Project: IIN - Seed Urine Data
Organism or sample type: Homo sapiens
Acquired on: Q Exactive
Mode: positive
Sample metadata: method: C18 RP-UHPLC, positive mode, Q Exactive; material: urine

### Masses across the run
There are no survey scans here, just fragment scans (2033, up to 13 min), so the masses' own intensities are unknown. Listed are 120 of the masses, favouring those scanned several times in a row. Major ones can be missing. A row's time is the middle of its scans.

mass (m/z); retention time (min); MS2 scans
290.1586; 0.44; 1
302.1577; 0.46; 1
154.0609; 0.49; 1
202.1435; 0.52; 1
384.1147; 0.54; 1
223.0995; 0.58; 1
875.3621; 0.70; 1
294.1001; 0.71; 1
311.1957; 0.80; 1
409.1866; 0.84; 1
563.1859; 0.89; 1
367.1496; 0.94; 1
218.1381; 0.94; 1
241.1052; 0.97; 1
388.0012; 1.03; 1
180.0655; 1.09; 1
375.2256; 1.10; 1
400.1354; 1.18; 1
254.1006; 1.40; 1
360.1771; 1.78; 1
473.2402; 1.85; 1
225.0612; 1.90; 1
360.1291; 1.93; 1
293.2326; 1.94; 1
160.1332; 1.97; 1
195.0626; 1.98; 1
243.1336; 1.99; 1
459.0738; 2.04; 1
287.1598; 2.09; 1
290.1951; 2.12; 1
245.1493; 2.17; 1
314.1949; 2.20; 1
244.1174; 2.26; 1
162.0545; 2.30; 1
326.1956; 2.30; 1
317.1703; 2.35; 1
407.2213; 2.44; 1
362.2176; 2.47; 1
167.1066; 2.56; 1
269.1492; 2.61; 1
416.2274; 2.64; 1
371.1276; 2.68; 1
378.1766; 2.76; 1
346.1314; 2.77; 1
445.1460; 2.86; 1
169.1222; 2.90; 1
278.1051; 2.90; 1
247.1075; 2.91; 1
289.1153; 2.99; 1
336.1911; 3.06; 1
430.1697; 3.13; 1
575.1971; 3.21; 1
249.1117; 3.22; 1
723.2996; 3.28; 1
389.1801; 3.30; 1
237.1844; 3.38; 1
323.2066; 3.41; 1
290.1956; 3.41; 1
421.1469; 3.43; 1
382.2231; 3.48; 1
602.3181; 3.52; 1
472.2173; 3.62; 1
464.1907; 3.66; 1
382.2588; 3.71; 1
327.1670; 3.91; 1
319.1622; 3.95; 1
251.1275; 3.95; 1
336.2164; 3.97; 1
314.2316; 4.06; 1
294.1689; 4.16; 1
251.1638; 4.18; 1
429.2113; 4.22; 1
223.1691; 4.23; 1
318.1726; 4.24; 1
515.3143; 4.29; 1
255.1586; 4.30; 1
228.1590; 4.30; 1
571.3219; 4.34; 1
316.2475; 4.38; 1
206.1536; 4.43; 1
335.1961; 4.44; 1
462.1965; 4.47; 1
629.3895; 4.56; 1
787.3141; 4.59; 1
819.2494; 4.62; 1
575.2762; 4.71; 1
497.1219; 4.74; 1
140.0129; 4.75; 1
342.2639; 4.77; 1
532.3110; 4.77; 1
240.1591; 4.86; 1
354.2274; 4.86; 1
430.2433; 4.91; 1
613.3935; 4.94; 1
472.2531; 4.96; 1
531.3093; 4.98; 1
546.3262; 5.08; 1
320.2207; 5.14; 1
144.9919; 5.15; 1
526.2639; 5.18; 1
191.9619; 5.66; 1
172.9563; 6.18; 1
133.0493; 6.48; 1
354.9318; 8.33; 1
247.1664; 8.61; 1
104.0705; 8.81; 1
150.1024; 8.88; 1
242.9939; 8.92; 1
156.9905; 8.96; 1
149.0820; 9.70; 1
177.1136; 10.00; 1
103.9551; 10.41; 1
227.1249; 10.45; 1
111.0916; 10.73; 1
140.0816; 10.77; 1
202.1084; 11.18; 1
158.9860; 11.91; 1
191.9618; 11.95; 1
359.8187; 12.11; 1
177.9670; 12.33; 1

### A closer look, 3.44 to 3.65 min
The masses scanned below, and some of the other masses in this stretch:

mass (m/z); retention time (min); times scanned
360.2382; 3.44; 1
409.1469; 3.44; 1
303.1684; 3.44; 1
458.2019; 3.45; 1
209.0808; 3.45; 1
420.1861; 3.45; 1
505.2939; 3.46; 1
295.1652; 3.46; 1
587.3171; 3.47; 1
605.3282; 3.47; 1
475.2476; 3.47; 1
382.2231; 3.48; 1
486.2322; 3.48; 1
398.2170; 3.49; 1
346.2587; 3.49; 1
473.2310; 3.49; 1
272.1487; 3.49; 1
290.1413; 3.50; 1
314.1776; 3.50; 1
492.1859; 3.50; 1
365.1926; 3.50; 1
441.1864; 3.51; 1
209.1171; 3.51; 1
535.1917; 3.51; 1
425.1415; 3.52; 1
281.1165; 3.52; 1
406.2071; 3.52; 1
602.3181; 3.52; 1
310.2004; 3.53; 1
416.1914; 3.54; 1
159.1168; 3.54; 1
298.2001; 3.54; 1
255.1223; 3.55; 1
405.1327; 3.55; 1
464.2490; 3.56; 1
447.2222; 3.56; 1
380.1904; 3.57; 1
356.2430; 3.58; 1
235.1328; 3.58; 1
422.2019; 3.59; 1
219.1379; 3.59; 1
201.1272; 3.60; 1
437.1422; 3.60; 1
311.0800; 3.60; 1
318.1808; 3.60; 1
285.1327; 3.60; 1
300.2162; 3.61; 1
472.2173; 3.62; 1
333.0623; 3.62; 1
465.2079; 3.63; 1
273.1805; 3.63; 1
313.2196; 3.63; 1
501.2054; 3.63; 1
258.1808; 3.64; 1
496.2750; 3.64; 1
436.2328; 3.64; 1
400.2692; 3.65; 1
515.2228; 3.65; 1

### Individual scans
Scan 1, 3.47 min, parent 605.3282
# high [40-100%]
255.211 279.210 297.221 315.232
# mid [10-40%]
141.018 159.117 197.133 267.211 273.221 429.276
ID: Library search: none. Tentative formulas, best first: C28H49N2O12+, score 0.18. Small ions: 159.117 C12H15+.

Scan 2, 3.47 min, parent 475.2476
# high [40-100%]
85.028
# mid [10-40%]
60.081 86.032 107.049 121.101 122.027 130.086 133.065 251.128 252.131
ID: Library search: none. Tentative formulas, best first: C22H39N2O7S+, score 0.17. Small ions: 130.086 C6H12NO2+, 121.101 C9H13+, 107.049 C7H7O+, 85.028 C4H5O2+, 60.081 C3H10N+.

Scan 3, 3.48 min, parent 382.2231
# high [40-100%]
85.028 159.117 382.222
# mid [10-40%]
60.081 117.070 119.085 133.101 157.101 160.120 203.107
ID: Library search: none. Formula: undetermined. Small ions: 159.117 C12H15+, 157.101 C12H13+, 133.101 C10H13+, 119.085 C9H11+, 117.070 C9H9+, 85.028 C4H5O2+, 60.081 C3H10N+.

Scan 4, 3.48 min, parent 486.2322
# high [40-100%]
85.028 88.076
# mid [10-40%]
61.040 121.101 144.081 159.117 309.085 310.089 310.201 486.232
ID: Ion formula probably C23H36NO10+.
Assigned peaks:
- 85.028 C4H5O2+
- 88.076 C4H10NO+
- 121.101 C9H13+
- 144.081 C10H10N+
- 159.117 C12H15+
- 309.085 C14H15NO7+•
- 310.201 C17H28NO4+ (loss of C6H8O6)
- 486.232 C23H36NO10+ (precursor)

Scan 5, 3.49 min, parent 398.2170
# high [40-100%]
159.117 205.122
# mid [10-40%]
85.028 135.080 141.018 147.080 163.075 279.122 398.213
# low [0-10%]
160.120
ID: Ion formula probably C20H32NO7+.
Assigned peaks:
- 85.028 C4H5O2+
- 135.080 C9H11O+
- 141.018 C6H5O4+
- 147.080 C10H11O+
- 159.117 C12H15+
- 163.075 C10H11O2+
- 205.122 C13H17O2+ (loss of C7H15NO5)
- 279.122 C15H19O5+ (loss of C5H13NO2)
- 398.213 C20H32NO7+ (precursor)

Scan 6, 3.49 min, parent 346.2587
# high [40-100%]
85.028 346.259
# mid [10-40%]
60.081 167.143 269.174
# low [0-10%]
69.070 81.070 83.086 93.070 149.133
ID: Fragments are those of a acylcarnitine. Mass fits CAR 11:0;O, C18H35NO5, as [M+H]+.
Assigned peaks:
- 60.081 C3H10N+
- 83.086 C6H11+
- 85.028 C4H5O2+
- 149.133 C11H17+
- 167.143 C11H19O+ (loss of C7H17NO4)
- 269.174 C15H25O4+
- 346.259 C18H36NO5+ (precursor)

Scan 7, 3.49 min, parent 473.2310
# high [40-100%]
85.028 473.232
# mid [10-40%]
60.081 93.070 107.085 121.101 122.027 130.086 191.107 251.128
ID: Ion formula probably C22H37N2O7S+.
Structure candidates for C22H36N2O7S [M+H]+, most likely first:
- CCC=CCC=CC(CC(=O)OC(CC(=O)[O-])C[N+](C)(C)C)SCC(NC(C)=O)C(=O)O (in silico) (0.13)
- none of these (0.87)
Assigned peaks:
- 60.081 C3H10N+
- 85.028 C4H5O2+
- 93.070 C7H9+
- 107.085 C8H11+
- 121.101 C9H13+
- 122.027 C3H8NO2S+
- 130.086 C6H12NO2+
- 191.107 C12H15O2+
- 251.128 C14H19O4+
- 473.232 C22H37N2O7S+ (precursor)

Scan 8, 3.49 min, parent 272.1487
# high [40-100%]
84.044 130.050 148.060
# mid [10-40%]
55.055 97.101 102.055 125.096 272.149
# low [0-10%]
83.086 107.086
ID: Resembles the [M+H-H2O]+ spectrum of 3-hydroxylauroyl glutamic acid (CCCCCCCCCC(O)CC(=O)NC(CCC(=O)O)C(=O)O, m/z 328.2118); the precursor differs by -C4H8. That gives C13H22NO5+. Treat the relationship as a lead only.
Assigned peaks:
- 55.055 C4H7+
- 83.086 C6H11+ (loss of C7H11NO5)
- 84.044 C4H6NO+ (loss of C9H16O4)
- 97.101 C7H13+ (loss of C6H9NO5)
- 102.055 C4H8NO2+ (loss of C9H14O3)
- 107.086 C8H11+ (loss of C5H11NO5)
- 125.096 C8H13O+ (loss of C5H9NO4)
- 130.050 C5H8NO3+ (loss of C8H14O2)
- 148.060 C5H10NO4+ (loss of C8H12O)
- 272.149 C13H22NO5+ (precursor)

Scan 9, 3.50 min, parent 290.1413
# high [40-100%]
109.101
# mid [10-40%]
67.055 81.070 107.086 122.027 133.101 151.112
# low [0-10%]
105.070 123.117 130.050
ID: C13H24NO4S+; most likely C13H23NO4S as [M+H]+. No structure assigned. Likely class: Carboxylic acids and derivatives.
Assigned peaks:
- 67.055 C5H7+
- 81.070 C6H9+
- 105.070 C8H9+
- 107.086 C8H11+ (loss of C5H13NO4S)
- 109.101 C8H13+ (loss of C5H11NO4S)
- 122.027 C3H8NO2S+ (loss of C10H16O2)
- 123.117 C9H15+ (loss of C4H9NO4S)
- 130.050 C5H8NO3+ (loss of C8H16OS)
- 133.101 C10H13+
- 151.112 C10H15O+ (loss of C3H9NO3S)

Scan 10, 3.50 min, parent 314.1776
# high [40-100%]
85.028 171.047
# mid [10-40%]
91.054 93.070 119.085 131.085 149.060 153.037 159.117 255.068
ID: Formula only (level 4): ion C16H28NO3S+; adduct uncertain.
Assigned peaks:
- 85.028 C4H5O2+
- 91.054 C7H7+
- 93.070 C7H9+
- 119.085 C9H11+ (loss of C7H17NO3S)
- 131.085 C10H11+
- 149.060 C9H9O2+
- 153.037 C8H9OS+ (loss of C8H19NO2)
- 159.117 C12H15+
- 171.047 C8H11O2S+ (loss of C8H17NO)

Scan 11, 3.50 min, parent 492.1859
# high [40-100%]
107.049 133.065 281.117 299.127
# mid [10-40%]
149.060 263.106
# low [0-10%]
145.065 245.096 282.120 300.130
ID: [M+NH4]+ of C24H26O10; a weak lead is Enterolactone 3''-glucuronide, O=C1OCC(Cc2cccc(OC3OC(C(=O)O)C(O)C(O)C3O)c2)C1Cc1cccc(O)c1 or something close to it. Likely class: Lignan glycosides.
Structure candidates for C24H26O10 [M+NH4]+, most likely first:
- Enterolactone 3''-glucuronide, O=C1OCC(Cc2cccc(OC3OC(C(=O)O)C(O)C(O)C3O)c2)C1Cc1cccc(O)c1 (0.26)
- Enterolactone 3'-glucuronide, O=C1OCC(Cc2cccc(O)c2)C1Cc1cccc(OC2OC(C(=O)O)C(O)C(O)C2O)c1 (0.24)
- none of these (0.50)
Assigned peaks:
- 107.049 C7H7O+
- 133.065 C9H9O+
- 145.065 C10H9O+
- 149.060 C9H9O2+
- 245.096 C18H13O+
- 263.106 C18H15O2+
- 281.117 C18H17O3+
- 299.127 C18H19O4+ (loss of C6H11NO6)

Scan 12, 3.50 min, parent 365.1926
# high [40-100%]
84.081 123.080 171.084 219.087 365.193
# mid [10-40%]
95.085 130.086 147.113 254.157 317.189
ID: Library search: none. Tentative formulas, best first: C16H33N2O3S2+, score 0.38. Mass differences fit CH4S to 317.189. Small ions: 147.113 C6H15N2O2+, 130.086 C6H12NO2+, 123.080 C8H11O+, 95.085 C7H11+, 84.081 C5H10N+.

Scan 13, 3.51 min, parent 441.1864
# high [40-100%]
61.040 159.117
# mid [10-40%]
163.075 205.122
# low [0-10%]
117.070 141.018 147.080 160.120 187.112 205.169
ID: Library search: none. Tentative formulas, best first: C20H29N2O9+, score 0.56. Top candidate: [M+H]+ of C20H28N2O9. If C20H29N2O9+: assigned product ions: 205.122 C13H17O2+, 163.075 C10H11O2+, 159.117 C12H15+, 147.080 C10H11O+, 141.018 C6H5O4+, 117.070 C9H9+.

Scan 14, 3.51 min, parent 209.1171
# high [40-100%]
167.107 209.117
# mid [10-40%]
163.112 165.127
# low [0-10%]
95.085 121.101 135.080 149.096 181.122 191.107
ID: The ion is C12H17O3+.
Assigned peaks:
- 95.085 C7H11+ (loss of C5H6O3)
- 121.101 C9H13+ (loss of C3H4O3)
- 135.080 C9H11O+ (loss of C3H6O2)
- 149.096 C10H13O+ (loss of C2H4O2)
- 163.112 C11H15O+ (loss of CH2O2)
- 165.127 C11H17O+ (loss of CO2)
- 167.107 C10H15O2+ (loss of C2H2O)
- 181.122 C11H17O2+ (loss of CO)
- 191.107 C12H15O2+ (loss of H2O)
- 209.117 C12H17O3+ (precursor)

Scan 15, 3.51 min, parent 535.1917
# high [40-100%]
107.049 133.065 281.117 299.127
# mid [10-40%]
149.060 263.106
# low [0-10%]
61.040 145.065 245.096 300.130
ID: Tentatively N-phenylacetyl-methionine, CSCCC(NC(=O)Cc1ccccc1)C(=O)O (C13H17NO3S, [2M+H]+). This ion alone may not settle the call.
Assigned peaks:
- 107.049 C7H7O+
- 133.065 C9H9O+
- 145.065 C10H9O+
- 149.060 C9H9O2+

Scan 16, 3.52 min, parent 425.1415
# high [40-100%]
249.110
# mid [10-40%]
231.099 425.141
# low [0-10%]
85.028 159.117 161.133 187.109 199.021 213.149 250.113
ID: C18H26NaO10+; most likely C18H26O10 as [M+Na]+. No structure assigned.
Assigned peaks:
- 85.028 C4H5O2+
- 159.117 C12H15+
- 187.109 C11H16NaO+
- 231.099 C12H16NaO3+ (loss of C6H10O7)
- 249.110 C12H18NaO4+ (loss of C6H8O6)
- 425.141 C18H26NaO10+ (precursor)

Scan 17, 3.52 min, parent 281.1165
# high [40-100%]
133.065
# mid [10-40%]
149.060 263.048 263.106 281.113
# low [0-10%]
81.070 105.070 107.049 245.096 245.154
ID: The ion is C18H17O3+. A better scan would help confirm this.
Assigned peaks:
- 81.070 C6H9+
- 105.070 C8H9+ (loss of C10H8O3)
- 107.049 C7H7O+ (loss of C11H10O2)
- 133.065 C9H9O+ (loss of C9H8O2)
- 149.060 C9H9O2+ (loss of C9H8O)
- 245.096 C18H13O+ (loss of 2 H2O)
- 263.106 C18H15O2+ (loss of H2O)

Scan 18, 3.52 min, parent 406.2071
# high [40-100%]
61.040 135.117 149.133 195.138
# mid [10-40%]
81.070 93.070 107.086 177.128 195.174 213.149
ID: C18H32NO9+; most likely C18H28O9 as [M+NH4]+. No structure assigned.
Assigned peaks:
- 81.070 C6H9+
- 93.070 C7H9+
- 107.086 C8H11+
- 135.117 C10H15+
- 149.133 C11H17+
- 177.128 C12H17O+
- 195.138 C12H19O2+
- 195.174 C13H23O+
- 213.149 C12H21O3+ (loss of C6H11NO6)

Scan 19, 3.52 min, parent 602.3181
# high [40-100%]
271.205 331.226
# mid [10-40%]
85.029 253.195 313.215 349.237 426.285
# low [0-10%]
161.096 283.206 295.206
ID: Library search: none. Tentative formulas, best first: C29H48NO12+, score 0.17. Mass differences fit C6H8O6 to 426.285. Small ions: 85.029 C4H5O2+.

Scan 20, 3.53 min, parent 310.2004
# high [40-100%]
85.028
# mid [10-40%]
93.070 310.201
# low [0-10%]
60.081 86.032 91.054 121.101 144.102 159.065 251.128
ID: acylcarnitine; CAR 10:3; C17H27NO4; [M+H]+.
Assigned peaks:
- 60.081 C3H10N+
- 85.028 C4H5O2+
- 93.070 C7H9+
- 310.201 C17H28NO4+ (precursor)

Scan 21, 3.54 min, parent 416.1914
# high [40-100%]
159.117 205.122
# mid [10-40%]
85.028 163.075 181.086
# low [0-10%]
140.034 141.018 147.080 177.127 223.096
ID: C19H30NO9+; most likely C19H26O9 as [M+NH4]+. No structure assigned.
Assigned peaks:
- 85.028 C4H5O2+
- 141.018 C6H5O4+
- 147.080 C10H11O+
- 159.117 C12H15+
- 163.075 C10H11O2+
- 177.127 C12H17O+
- 181.086 C10H13O3+
- 205.122 C13H17O2+
- 223.096 C12H15O4+ (loss of C7H15NO5)

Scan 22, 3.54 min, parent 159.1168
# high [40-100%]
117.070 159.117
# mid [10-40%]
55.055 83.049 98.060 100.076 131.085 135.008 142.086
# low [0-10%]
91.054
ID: The ion is C12H15+. A better scan would help confirm this.
Structure candidates for C12H16O [M+H-H2O]+, most likely first:
- 2,2,3-trimethyl-1,3-dihydroinden-1-ol, CC1c2ccccc2C(O)C1(C)C (0.05)
- 4,4-dimethyl-2,3-dihydro-1H-naphthalen-1-ol, CC1(C)CCC(O)c2ccccc21 (0.04)
- 7-methyl-6,7,8,9-tetrahydro-5H-benzo[7]annulen-5-ol, CC1CCc2ccccc2C(O)C1 (0.04)
- 1,2-dimethyl-3,4-dihydro-2H-naphthalen-1-ol, CC1CCc2ccccc2C1(C)O (0.03)
- none of these (0.84)
Assigned peaks:
- 55.055 C4H7+ (loss of C8H8)
- 91.054 C7H7+ (loss of C5H8)
- 117.070 C9H9+ (loss of C3H6)
- 131.085 C10H11+ (loss of C2H4)
- 159.117 C12H15+ (precursor)

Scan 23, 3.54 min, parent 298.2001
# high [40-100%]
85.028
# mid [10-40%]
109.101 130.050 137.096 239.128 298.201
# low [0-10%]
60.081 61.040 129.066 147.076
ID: Fragments are those of a acylcarnitine. Mass fits CAR 9:2, C16H27NO4, as [M+H]+.
Assigned peaks:
- 60.081 C3H10N+
- 85.028 C4H5O2+
- 109.101 C8H13+ (loss of C8H15NO4)
- 130.050 C5H8NO3+ (loss of C11H20O)
- 137.096 C9H13O+ (loss of C7H15NO3)
- 239.128 C13H19O4+ (loss of C3H9N)
- 298.201 C16H28NO4+ (precursor)

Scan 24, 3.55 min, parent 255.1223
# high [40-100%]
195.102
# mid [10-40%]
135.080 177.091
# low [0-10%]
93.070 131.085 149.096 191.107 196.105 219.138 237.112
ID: The ion is C13H19O5+.
Assigned peaks:
- 135.080 C9H11O+ (loss of C4H8O4)
- 149.096 C10H13O+ (loss of C3H6O4)
- 177.091 C11H13O2+ (loss of C2H6O3)
- 191.107 C12H15O2+ (loss of CH2O2 + H2O)
- 195.102 C11H15O3+ (loss of C2H4O2)
- 237.112 C13H17O4+ (loss of H2O)

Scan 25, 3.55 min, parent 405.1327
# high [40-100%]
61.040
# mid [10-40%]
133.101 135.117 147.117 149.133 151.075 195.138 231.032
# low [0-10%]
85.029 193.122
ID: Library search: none. Tentative formulas, best first: C16H25N2O8S+, score 0.24. Small ions: 149.133 C11H17+, 147.117 C11H15+, 135.117 C10H15+, 133.101 C10H13+, 85.029 C4H5O2+.

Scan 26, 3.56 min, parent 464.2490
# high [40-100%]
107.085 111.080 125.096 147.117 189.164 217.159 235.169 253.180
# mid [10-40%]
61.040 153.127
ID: C21H38NO10+; most likely C21H34O10 as [M+NH4]+. No structure assigned.
Assigned peaks:
- 107.085 C8H11+
- 111.080 C7H11O+
- 125.096 C8H13O+
- 147.117 C11H15+
- 153.127 C10H17O+
- 189.164 C14H21+
- 217.159 C15H21O+
- 235.169 C15H23O2+
- 253.180 C15H25O3+

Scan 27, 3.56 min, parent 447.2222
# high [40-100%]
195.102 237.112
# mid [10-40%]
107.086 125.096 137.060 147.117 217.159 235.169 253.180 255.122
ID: Comes out with scan 26, and together they fit one molecule, C21H34O10, as [M+NH4]+ there and [M+H]+ here. So this ion is probably C21H35O10+.
Assigned peaks:
- 107.086 C8H11+
- 125.096 C8H13O+
- 137.060 C8H9O2+
- 147.117 C11H15+
- 195.102 C11H15O3+
- 217.159 C15H21O+
- 235.169 C15H23O2+
- 237.112 C13H17O4+
- 253.180 C15H25O3+ (loss of C6H10O7)
- 255.122 C13H19O5+ (loss of C8H16O5)

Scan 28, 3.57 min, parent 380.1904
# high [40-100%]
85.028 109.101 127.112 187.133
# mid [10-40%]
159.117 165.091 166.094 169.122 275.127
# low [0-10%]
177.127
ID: C16H30NO9+; most likely C16H26O9 as [M+NH4]+. No structure assigned.
Assigned peaks:
- 85.028 C4H5O2+
- 109.101 C8H13+
- 127.112 C8H15O+
- 159.117 C12H15+
- 165.091 C10H13O2+
- 169.122 C10H17O2+
- 177.127 C12H17O+
- 187.133 C10H19O3+ (loss of C6H11NO6)

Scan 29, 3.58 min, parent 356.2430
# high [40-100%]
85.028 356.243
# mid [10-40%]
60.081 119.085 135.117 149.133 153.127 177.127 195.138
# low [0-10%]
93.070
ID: Lipid: CAR 12:2;O (C19H33NO5, [M+H]+).
Assigned peaks:
- 60.081 C3H10N+
- 85.028 C4H5O2+
- 93.070 C7H9+
- 119.085 C9H11+
- 135.117 C10H15+
- 149.133 C11H17+
- 153.127 C10H17O+
- 177.127 C12H17O+ (loss of C7H17NO4)
- 195.138 C12H19O2+ (loss of C7H15NO3)
- 356.243 C19H34NO5+ (precursor)

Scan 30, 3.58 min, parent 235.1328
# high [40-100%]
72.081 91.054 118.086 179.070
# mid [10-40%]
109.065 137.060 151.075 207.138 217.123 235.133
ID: The ion is C14H19O3+.
Assigned peaks:
- 91.054 C7H7+ (loss of C7H12O3)
- 109.065 C7H9O+ (loss of C7H10O2)
- 137.060 C8H9O2+ (loss of C6H10O)
- 151.075 C9H11O2+ (loss of C5H8O)
- 179.070 C10H11O3+ (loss of C4H8)
- 207.138 C13H19O2+ (loss of CO)
- 235.133 C14H19O3+ (precursor)

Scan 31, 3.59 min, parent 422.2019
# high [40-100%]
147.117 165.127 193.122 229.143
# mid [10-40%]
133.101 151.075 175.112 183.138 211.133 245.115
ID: C18H32NO10+; most likely C18H28O10 as [M+NH4]+. No structure assigned.
Assigned peaks:
- 133.101 C10H13+
- 147.117 C11H15+
- 151.075 C9H11O2+
- 165.127 C11H17O+
- 175.112 C12H15O+
- 183.138 C11H19O2+
- 193.122 C12H17O2+
- 211.133 C12H19O3+
- 229.143 C12H21O4+ (loss of C6H11NO6)

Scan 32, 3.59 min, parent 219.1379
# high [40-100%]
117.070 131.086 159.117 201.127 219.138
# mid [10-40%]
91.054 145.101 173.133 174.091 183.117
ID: The ion is C14H19O2+.
Assigned peaks:
- 91.054 C7H7+ (loss of C7H12O2)
- 117.070 C9H9+ (loss of C5H10O2)
- 131.086 C10H11+ (loss of C4H8O2)
- 145.101 C11H13+ (loss of C3H6O2)
- 159.117 C12H15+ (loss of C2H4O2)
- 173.133 C13H17+ (loss of CH2O2)
- 183.117 C14H15+ (loss of 2 H2O)
- 201.127 C14H17O+ (loss of H2O)
- 219.138 C14H19O2+ (precursor)

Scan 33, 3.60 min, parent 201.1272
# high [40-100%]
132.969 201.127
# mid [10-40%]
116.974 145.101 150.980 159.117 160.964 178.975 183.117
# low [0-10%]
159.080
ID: The ion is C14H17O+. A better scan would help confirm this.

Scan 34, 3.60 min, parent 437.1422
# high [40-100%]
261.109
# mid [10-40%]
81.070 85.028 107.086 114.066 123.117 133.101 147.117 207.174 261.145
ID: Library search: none. Tentative formulas, best first: C15H26N4O9P+, score 0.29. Mass differences fit C6H8O6 to 261.109. Small ions: 147.117 C11H15+, 133.101 C10H13+, 123.117 C9H15+, 107.086 C8H11+, 85.028 C4H5O2+, 81.070 C6H9+.

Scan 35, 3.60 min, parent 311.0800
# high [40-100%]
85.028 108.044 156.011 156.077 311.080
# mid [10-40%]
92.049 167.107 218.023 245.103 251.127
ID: Tentatively Sulfadimethoxine, COc1cc(NS(=O)(=O)c2ccc(N)cc2)nc(OC)n1 (C12H14N4O4S, [M+H]+). Likely class: Benzene and substituted derivatives.
Structure candidates for C12H14N4O4S [M+H]+, most likely first:
- Sulfadimethoxine, COc1cc(NS(=O)(=O)c2ccc(N)cc2)nc(OC)n1 (0.59)
- sulphamoprine, COc1cc(OC)nc(NS(=O)(=O)c2ccc(N)cc2)n1 (0.15)
- Sulfadoxine, COc1ncnc(NS(=O)(=O)c2ccc(N)cc2)c1OC (0.10)
- none of these (0.16)
Assigned peaks:
- 85.028 C4H5O2+
- 92.049 C6H6N+
- 108.044 C6H6NO+
- 156.011 C6H6NO2S+ (loss of C6H9N3O2)
- 156.077 C6H10N3O2+ (loss of C6H5NO2S)
- 167.107 C10H15O2+ (loss of C2N4O2S)
- 218.023 C6H8N3O4S+ (loss of C6H7N)
- 245.103 C12H13N4O2+ (loss of H2O2S)
- 311.080 C12H15N4O4S+ (precursor)

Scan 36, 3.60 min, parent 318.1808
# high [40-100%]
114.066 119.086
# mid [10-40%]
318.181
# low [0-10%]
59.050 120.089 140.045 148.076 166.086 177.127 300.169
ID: C17H24N3O3+; most likely C17H23N3O3 as [M+H]+. No structure assigned.
Assigned peaks:
- 114.066 C4H8N3O+
- 119.086 C9H11+ (loss of C8H13N3O3)
- 140.045 C5H6N3O2+ (loss of C12H18O)
- 177.127 C12H17O+ (loss of C5H7N3O2)
- 318.181 C17H24N3O3+ (precursor)

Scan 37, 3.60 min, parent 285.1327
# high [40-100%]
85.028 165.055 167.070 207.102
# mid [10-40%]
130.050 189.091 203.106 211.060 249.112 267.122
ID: C14H21O6+; most likely C14H20O6 as [M+H]+. No structure assigned.
Structure candidates for C14H20O6 [M+H]+, most likely first:
- Cc1c(CCCC(C)O)oc(CCC(=O)O)c1C(=O)O (0.21)
- none of these (0.79)
Assigned peaks:
- 85.028 C4H5O2+
- 165.055 C9H9O3+ (loss of C5H12O3)
- 167.070 C9H11O3+ (loss of C5H10O3)
- 189.091 C12H13O2+
- 203.106 C13H15O2+
- 207.102 C12H15O3+ (loss of C2H6O3)
- 211.060 C10H11O5+ (loss of C4H10O)
- 249.112 C14H17O4+ (loss of 2 H2O)
- 267.122 C14H19O5+ (loss of H2O)

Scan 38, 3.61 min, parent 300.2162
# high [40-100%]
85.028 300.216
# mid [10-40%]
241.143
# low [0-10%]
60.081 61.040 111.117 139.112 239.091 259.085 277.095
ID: acylcarnitine; CAR 9:1; C16H29NO4; [M+H]+.
Assigned peaks:
- 60.081 C3H10N+
- 85.028 C4H5O2+
- 111.117 C8H15+ (loss of C8H15NO4)
- 139.112 C9H15O+ (loss of C7H15NO3)
- 241.143 C13H21O4+ (loss of C3H9N)
- 300.216 C16H30NO4+ (precursor)

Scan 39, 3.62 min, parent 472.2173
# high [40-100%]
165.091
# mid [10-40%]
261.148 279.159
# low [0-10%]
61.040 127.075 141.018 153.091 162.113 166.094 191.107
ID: Likely alpha-CEHC glucuronide, Cc1c(C)c2c(c(C)c1OC1OC(C(=O)O)C(O)C(O)C1O)CCC(C)(CCC(=O)O)O2 or a close isomer (C22H30O10, [M+NH4]+). Likely class: Organooxygen compounds.
Structure candidates for C22H30O10 [M+NH4]+, most likely first:
- alpha-CEHC glucuronide, Cc1c(C)c2c(c(C)c1OC1OC(C(=O)O)C(O)C(O)C1O)CCC(C)(CCC(=O)O)O2 (0.36)
- none of these (0.64)
Assigned peaks:
- 141.018 C6H5O4+
- 165.091 C10H13O2+
- 261.148 C16H21O3+
- 279.159 C16H23O4+ (loss of C6H11NO6)

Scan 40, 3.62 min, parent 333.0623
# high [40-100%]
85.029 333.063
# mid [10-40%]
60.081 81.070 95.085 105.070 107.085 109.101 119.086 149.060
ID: Appears at about the same time as scan 35, and together they fit one molecule, C12H14N4O4S, as [M+H]+ there and [M+Na]+ here. Tentatively Sulfadimethoxine, COc1cc(NS(=O)(=O)c2ccc(N)cc2)nc(OC)n1 (C12H14N4O4S, [M+Na]+). Likely class: Benzene and substituted derivatives. This ion alone may not settle the call.
Assigned peaks:
- 60.081 C3H10N+
- 81.070 C6H9+
- 85.029 C4H5O2+
- 95.085 C7H11+
- 105.070 C8H9+
- 107.085 C8H11+
- 109.101 C8H13+
- 119.086 C9H11+
- 149.060 C9H9O2+ (loss of C3H5N4NaO2S)
- 333.063 C12H14N4NaO4S+ (precursor)

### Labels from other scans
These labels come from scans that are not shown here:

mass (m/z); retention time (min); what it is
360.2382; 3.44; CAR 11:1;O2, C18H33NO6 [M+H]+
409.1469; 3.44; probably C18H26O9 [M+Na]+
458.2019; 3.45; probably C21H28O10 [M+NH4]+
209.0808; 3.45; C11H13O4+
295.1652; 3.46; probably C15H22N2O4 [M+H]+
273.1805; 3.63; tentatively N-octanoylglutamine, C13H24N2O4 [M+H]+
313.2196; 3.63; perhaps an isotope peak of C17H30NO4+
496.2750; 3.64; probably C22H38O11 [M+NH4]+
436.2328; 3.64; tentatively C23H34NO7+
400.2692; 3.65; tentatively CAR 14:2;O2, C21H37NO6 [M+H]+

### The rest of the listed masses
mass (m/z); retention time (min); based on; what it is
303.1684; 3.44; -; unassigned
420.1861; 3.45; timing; probably [M+NH4]+ of the molecule that gives 425.1415 (C18H26O10)
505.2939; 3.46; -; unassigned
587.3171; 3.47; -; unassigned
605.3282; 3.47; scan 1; unassigned
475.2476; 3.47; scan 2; unassigned
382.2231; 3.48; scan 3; unassigned
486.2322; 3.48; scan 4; tentatively C23H36NO10+
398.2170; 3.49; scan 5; tentatively C20H32NO7+
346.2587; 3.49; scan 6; CAR 11:0;O, C18H35NO5 [M+H]+
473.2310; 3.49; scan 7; tentatively C22H37N2O7S+
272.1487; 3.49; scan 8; C13H22NO5+
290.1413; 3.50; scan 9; probably C13H23NO4S [M+H]+
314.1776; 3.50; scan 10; C16H28NO3S+
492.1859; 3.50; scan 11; tentatively Enterolactone 3''-glucuronide or an isomer, C24H26O10 [M+NH4]+
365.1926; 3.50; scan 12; unassigned
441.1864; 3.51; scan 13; unassigned
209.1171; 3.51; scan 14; C12H17O3+
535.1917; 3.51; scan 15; tentatively N-phenylacetyl-methionine, C13H17NO3S [2M+H]+
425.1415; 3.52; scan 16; probably C18H26O10 [M+Na]+
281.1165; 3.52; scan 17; probably C18H17O3+
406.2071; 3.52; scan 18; probably C18H28O9 [M+NH4]+
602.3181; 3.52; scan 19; unassigned
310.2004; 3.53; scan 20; CAR 10:3, C17H27NO4 [M+H]+
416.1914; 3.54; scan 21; probably C19H26O9 [M+NH4]+
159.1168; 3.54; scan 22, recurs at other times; probably C12H15+ (perhaps background, or a peak's tail)
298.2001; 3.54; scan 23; CAR 9:2, C16H27NO4 [M+H]+
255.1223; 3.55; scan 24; C13H19O5+
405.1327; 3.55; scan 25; unassigned
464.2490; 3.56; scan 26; probably C21H34O10 [M+NH4]+
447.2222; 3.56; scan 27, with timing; probably [M+H]+ of the molecule that gives 464.2490 (C21H34O10)
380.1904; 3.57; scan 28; probably C16H26O9 [M+NH4]+
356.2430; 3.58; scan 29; CAR 12:2;O, C19H33NO5 [M+H]+
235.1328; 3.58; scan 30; C14H19O3+
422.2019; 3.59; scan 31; probably C18H28O10 [M+NH4]+
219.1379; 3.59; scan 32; C14H19O2+
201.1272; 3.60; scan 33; probably C14H17O+
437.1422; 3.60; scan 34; unassigned
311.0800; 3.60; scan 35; tentatively Sulfadimethoxine, C12H14N4O4S [M+H]+, often an added standard
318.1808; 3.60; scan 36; probably C17H23N3O3 [M+H]+
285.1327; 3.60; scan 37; probably C14H20O6 [M+H]+
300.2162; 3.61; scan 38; CAR 9:1, C16H29NO4 [M+H]+
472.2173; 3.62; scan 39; likely alpha-CEHC glucuronide or an isomer, C22H30O10 [M+NH4]+
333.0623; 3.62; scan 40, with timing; probably [M+Na]+ of the molecule that gives 311.0800 (tentatively Sulfadimethoxine), often an added standard
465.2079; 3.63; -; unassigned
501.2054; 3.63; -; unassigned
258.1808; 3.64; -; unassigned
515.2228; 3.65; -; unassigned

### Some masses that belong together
- At 3.52 min, 2 masses probably come from one molecule, C18H26O10: 425.1415 [M+Na]+ and 420.1861 [M+NH4]+.
- At 3.56 min, 2 masses probably come from one molecule, C21H34O10: 464.2490 [M+NH4]+ and 447.2222 [M+H]+.
- At 3.60 min, 2 masses probably come from one molecule, tentatively Sulfadimethoxine (C12H14N4O4S), often an added standard: 311.0800 [M+H]+ and 333.0623 [M+Na]+.